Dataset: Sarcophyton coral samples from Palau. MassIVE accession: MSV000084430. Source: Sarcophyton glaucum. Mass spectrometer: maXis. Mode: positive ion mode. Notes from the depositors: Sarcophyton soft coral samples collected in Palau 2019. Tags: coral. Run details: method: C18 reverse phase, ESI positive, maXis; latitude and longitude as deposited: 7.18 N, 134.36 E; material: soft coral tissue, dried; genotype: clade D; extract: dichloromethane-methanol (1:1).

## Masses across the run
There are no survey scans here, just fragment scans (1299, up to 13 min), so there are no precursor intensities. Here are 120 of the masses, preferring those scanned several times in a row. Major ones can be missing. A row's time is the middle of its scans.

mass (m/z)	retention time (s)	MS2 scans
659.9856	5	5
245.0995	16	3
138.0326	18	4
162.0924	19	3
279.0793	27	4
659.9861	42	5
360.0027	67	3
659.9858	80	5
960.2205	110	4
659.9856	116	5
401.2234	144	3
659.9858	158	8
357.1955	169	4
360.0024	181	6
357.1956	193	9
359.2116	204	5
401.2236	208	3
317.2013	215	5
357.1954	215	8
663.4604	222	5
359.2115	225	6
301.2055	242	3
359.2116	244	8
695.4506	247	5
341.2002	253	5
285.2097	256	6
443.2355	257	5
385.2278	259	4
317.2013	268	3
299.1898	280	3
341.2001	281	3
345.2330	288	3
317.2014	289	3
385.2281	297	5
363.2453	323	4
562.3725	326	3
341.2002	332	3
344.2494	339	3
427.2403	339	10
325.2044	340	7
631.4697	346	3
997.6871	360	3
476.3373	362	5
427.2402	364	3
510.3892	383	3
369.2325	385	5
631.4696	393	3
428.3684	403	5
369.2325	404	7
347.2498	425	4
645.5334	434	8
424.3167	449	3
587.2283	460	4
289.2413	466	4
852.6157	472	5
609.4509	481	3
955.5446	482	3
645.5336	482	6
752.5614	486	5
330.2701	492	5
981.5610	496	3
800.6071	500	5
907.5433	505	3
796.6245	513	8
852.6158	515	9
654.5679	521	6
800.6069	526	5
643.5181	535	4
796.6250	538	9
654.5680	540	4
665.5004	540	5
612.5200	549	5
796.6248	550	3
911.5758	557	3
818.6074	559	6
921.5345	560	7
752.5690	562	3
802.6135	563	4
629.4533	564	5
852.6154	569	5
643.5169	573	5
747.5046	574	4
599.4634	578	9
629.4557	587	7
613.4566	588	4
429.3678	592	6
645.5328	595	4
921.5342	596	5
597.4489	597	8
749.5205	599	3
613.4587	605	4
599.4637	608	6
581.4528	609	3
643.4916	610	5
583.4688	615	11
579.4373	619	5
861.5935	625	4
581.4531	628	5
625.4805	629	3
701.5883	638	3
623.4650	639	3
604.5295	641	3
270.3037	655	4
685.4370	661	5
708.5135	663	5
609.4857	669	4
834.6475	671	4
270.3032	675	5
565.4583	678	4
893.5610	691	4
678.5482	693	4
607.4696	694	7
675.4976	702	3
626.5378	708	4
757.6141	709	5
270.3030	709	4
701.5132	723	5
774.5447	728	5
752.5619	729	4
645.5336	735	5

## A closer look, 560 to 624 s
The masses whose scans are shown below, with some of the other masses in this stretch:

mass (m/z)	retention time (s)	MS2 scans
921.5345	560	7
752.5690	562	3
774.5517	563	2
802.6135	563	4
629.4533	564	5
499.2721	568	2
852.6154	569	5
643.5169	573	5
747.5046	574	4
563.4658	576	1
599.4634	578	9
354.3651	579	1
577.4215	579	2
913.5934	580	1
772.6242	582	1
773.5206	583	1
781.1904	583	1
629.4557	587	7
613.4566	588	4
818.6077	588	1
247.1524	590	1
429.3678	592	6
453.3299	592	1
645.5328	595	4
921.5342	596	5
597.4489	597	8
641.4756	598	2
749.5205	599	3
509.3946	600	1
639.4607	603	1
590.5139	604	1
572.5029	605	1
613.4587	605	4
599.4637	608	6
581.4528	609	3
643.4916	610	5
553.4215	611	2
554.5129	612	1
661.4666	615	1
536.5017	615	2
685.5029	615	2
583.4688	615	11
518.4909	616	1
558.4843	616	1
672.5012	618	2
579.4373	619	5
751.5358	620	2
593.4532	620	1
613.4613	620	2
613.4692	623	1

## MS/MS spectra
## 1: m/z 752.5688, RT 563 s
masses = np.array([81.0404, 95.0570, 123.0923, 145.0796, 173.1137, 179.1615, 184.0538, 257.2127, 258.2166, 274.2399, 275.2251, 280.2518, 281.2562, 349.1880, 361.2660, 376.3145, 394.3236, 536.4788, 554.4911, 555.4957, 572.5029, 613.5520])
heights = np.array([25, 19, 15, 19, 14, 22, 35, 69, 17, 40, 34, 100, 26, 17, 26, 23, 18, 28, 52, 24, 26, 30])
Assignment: Precursor loses C6H12O6 to 572.5029. Formula: undetermined. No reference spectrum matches.

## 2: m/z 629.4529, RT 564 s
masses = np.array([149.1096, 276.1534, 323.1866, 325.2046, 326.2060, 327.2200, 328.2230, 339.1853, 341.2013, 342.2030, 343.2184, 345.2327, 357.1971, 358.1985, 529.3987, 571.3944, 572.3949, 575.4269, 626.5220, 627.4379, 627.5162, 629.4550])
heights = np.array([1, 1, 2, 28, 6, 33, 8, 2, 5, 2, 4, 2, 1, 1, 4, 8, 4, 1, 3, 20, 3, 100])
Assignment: Candidate ion formulas, none certain: C33H67NaO7P+ 0.22. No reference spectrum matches.

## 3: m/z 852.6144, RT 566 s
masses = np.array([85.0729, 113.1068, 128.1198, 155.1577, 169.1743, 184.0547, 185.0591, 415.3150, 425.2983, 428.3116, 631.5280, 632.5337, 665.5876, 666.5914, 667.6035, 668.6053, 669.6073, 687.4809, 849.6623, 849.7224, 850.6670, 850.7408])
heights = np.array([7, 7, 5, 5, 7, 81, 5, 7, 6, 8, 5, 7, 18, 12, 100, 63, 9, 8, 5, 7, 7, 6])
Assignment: Tentative composition C48H87NO9P+.

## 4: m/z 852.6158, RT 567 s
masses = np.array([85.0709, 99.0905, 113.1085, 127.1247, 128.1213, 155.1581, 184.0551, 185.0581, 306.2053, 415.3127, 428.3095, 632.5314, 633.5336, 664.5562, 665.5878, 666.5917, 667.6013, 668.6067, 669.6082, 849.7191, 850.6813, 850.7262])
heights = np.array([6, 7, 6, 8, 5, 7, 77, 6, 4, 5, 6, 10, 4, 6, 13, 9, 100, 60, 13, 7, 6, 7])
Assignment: Tentative composition C48H87NO9P+.

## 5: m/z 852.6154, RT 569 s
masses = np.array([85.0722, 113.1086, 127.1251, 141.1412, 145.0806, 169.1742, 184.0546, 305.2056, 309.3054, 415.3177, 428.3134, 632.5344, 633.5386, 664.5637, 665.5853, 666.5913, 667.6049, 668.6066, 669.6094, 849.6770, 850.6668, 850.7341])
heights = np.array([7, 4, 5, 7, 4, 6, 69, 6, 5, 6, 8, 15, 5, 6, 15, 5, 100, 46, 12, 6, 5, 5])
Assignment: Tentative composition C48H87NO9P+.

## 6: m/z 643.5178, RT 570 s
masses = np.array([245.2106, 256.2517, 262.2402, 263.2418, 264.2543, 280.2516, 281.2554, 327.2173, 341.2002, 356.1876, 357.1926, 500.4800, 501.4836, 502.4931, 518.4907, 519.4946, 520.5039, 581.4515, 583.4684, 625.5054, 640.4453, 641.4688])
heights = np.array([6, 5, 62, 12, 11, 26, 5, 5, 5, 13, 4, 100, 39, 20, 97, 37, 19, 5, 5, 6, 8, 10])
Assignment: Tentative composition C36H72N2O5P+. Another ion of the same compound would help confirm this.

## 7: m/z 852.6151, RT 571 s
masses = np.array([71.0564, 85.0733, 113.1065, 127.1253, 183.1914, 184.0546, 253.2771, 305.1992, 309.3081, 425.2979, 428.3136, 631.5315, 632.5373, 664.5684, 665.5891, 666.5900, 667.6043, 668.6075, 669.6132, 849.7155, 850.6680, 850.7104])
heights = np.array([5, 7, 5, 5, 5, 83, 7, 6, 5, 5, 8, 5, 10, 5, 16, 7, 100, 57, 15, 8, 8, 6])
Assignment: Tentative composition C48H87NO9P+.

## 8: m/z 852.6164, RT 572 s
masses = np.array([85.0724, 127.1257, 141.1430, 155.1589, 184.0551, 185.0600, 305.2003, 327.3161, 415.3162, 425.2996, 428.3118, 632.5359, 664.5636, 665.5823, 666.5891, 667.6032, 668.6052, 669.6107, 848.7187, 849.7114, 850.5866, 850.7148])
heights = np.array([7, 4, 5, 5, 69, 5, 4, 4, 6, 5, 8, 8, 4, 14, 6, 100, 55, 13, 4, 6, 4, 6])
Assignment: Tentative composition C48H87NO9P+.

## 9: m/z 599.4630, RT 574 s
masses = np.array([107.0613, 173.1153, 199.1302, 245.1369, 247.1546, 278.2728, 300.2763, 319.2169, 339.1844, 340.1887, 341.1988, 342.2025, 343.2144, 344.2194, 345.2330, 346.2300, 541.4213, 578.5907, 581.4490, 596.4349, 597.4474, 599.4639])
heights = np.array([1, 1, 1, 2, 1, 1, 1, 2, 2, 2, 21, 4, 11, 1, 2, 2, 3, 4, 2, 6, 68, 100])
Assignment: Candidate ion formulas, none certain: C33H63N2O7+ 0.60. If right, neutral C33H62N2O7, [M+H]+. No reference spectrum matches.

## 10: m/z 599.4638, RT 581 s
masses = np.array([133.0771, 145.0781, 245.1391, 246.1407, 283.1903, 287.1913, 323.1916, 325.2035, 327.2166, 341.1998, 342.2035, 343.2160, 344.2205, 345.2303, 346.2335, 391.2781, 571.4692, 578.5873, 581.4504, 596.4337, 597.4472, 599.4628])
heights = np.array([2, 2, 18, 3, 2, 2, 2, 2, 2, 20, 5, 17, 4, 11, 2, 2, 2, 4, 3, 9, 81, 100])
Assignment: Candidate ion formulas, none certain: C33H63N2O7+ 0.73. If right, neutral C33H62N2O7, [M+H]+. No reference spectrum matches.

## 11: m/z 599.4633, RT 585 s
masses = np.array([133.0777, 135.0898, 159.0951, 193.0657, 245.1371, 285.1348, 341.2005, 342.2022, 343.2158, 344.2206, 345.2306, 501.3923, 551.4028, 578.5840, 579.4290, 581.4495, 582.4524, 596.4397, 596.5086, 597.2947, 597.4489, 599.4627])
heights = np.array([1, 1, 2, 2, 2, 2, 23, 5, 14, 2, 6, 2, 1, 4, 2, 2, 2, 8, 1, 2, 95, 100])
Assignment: Candidate ion formulas, none certain: C33H63N2O7+ 0.78. If right, neutral C33H62N2O7, [M+H]+. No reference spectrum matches.

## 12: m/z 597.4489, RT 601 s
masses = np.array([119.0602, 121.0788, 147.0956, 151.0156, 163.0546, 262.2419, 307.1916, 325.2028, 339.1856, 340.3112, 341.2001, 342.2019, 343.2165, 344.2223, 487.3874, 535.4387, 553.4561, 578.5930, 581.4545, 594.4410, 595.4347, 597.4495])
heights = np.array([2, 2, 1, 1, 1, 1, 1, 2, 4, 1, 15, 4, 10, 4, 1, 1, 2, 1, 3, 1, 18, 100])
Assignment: Fragments with one fitting formula: 163.0546 C13H7+, 119.0602 C7H7N2+. Formula: undetermined. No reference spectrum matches.

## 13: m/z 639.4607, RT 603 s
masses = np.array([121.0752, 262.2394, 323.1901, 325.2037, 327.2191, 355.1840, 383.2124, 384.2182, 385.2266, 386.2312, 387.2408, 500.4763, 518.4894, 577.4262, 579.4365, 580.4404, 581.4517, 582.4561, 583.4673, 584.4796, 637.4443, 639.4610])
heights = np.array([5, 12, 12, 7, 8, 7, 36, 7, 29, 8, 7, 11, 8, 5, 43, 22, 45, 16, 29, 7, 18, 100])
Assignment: Tentative composition C38H64NaO6+.

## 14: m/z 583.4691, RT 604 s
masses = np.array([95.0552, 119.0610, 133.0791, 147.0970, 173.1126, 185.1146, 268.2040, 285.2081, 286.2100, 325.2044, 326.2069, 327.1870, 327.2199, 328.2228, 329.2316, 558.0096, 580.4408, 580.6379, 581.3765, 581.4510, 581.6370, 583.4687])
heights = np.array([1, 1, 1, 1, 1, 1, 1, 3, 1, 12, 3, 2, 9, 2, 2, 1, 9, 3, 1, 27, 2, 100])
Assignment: Candidate ion formulas, none certain: C33H63N2O6+ 0.66. If right, neutral C33H62N2O6, [M+H]+. If C33H63N2O6+: fragments: 329.2316 C18H33O5+, 119.0610 C7H7N2+. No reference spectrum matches.

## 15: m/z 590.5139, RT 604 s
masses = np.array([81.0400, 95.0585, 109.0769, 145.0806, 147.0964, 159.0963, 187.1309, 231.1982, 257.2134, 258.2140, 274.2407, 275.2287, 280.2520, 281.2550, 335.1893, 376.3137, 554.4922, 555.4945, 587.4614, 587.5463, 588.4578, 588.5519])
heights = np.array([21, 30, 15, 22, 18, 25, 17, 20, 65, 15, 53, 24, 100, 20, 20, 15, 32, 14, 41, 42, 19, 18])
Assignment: Precursor loses 2 H2O to 554.4922. Formula: undetermined. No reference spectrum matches.

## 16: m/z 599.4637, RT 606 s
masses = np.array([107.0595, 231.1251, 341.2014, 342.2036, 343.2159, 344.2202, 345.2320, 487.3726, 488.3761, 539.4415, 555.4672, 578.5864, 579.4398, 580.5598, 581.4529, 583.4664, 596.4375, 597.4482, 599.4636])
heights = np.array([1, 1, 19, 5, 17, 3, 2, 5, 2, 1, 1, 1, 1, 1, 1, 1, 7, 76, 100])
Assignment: Candidate ion formulas, none certain: C33H63N2O7+ 0.82. If right, neutral C33H62N2O7, [M+H]+. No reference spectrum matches.

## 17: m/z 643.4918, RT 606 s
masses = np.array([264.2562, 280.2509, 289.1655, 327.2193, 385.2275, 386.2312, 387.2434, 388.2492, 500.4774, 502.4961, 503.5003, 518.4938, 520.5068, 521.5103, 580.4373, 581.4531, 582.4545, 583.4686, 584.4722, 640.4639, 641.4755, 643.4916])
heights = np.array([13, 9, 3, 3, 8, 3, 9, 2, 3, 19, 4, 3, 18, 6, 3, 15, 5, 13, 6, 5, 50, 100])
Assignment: Tentative composition C38H68NaO6+. This scan alone may not settle the call.

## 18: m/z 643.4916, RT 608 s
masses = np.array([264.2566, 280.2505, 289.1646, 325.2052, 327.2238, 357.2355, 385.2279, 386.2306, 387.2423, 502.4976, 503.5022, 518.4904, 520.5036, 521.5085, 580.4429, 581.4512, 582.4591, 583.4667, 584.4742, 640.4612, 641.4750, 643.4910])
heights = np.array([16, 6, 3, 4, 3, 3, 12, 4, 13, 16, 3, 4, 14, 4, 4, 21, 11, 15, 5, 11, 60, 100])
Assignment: Tentative composition C38H68NaO6+. This scan alone may not settle the call.

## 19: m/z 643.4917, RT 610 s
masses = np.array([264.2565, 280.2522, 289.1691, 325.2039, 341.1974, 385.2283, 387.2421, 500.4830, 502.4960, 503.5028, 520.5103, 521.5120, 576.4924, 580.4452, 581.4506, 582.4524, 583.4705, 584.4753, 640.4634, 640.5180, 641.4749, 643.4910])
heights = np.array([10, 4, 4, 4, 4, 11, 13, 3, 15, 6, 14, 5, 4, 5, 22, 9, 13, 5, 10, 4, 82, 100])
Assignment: Tentative composition C38H68NaO6+. This scan alone may not settle the call.

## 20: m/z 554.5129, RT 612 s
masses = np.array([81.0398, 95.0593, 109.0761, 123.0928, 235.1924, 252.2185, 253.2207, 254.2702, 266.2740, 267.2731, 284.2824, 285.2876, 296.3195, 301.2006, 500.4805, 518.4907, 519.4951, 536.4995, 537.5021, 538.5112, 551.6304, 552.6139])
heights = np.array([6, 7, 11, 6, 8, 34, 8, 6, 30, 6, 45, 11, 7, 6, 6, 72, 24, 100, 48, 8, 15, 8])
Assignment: Precursor loses 2 H2O to 518.4907. Fragments with one fitting formula: 109.0761 C6H9N2+. Formula: undetermined. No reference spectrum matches.

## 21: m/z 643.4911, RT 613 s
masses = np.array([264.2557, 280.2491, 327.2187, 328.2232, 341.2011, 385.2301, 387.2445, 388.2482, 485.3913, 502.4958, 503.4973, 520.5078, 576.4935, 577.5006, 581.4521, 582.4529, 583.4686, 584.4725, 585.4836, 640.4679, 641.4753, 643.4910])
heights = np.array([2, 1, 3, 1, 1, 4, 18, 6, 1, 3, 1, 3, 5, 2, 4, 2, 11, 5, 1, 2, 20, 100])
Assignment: Tentative composition C38H68NaO6+.

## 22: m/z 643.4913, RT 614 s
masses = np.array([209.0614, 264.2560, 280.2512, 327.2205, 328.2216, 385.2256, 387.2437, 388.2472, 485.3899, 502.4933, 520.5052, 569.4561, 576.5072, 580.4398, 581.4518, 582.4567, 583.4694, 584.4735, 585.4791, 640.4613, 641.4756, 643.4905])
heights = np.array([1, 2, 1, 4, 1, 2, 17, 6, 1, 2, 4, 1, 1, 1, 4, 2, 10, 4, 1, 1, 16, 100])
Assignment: Tentative composition C38H68NaO6+.

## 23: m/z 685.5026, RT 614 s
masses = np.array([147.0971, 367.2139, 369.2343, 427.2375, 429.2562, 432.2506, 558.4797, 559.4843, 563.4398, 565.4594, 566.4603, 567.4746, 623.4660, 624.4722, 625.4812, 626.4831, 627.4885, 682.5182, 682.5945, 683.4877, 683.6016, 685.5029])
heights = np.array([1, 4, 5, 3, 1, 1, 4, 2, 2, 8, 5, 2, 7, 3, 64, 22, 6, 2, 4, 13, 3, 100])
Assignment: C40H70NaO7+; most likely C40H70O7 as [M+Na]+. No structure assigned.
Peaks: 625.4812 C38H66NaO5+ loss of C2H4O2; 685.5029 precursor

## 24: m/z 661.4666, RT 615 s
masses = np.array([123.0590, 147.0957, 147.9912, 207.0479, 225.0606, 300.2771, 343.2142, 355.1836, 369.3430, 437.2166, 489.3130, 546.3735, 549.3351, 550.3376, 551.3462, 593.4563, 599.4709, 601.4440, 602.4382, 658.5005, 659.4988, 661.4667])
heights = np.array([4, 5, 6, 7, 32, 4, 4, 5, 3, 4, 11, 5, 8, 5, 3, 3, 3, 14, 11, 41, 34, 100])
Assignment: Tentative composition C37H66NaO8+.

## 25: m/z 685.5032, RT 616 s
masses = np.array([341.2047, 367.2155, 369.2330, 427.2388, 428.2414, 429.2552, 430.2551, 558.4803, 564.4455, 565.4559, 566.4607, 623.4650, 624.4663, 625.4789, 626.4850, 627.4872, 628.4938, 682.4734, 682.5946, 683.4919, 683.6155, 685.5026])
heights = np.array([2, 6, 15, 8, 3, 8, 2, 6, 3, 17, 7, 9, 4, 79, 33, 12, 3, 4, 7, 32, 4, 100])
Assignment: C40H70NaO7+; most likely C40H70O7 as [M+Na]+. No structure assigned.

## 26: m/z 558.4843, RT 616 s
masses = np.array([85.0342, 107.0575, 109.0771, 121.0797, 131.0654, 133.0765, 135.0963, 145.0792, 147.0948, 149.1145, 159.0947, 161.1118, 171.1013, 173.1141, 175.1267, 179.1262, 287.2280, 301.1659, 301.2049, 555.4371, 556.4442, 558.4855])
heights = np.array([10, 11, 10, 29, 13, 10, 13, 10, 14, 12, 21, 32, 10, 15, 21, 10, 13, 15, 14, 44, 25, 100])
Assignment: Fragments with one fitting formula: 171.1013 C9H15O3+, 133.0765 C8H9N2+. Formula: undetermined. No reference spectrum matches.

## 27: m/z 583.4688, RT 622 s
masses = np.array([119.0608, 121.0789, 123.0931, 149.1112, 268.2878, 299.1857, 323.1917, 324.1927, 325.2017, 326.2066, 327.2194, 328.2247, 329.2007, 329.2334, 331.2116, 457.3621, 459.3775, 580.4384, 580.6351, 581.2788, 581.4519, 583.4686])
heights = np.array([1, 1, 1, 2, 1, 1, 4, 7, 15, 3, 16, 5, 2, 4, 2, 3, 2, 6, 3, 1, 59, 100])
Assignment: Candidate ion formulas, none certain: C33H63N2O6+ 0.16. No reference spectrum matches.

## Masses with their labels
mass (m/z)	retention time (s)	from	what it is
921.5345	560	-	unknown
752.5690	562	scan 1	unknown
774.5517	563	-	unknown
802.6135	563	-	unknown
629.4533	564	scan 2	unknown
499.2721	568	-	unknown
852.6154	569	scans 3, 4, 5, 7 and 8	tentatively C48H87NO9P+
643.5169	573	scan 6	tentatively C36H72N2O5P+
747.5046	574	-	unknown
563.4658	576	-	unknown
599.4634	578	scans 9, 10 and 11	unknown
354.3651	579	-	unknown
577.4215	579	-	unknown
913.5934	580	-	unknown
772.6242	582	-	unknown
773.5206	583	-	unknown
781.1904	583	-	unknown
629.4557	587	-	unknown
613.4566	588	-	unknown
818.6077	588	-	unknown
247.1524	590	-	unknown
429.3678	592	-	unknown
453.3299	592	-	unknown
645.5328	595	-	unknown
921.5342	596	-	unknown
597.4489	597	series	probably a PEG-type polymer or detergent, one of a series 44.026 Da apart in neutral mass
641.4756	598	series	probably a PEG-type polymer or detergent, one of a series 44.026 Da apart in neutral mass
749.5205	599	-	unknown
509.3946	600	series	probably a PEG-type polymer or detergent, one of a series 44.026 Da apart in neutral mass
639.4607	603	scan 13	tentatively C38H64NaO6+
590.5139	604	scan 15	unknown
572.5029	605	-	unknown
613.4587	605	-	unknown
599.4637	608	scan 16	unknown
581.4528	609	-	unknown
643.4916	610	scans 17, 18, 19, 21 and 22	tentatively C38H68NaO6+
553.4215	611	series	probably a PEG-type polymer or detergent, one of a series 44.026 Da apart in neutral mass
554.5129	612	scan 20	unknown
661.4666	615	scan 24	tentatively C37H66NaO8+
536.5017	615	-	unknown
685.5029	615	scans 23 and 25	probably C40H70O7 [M+Na]+, in a PEG-type series, so probably a contaminant
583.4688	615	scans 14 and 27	unknown
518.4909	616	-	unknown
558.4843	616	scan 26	unknown
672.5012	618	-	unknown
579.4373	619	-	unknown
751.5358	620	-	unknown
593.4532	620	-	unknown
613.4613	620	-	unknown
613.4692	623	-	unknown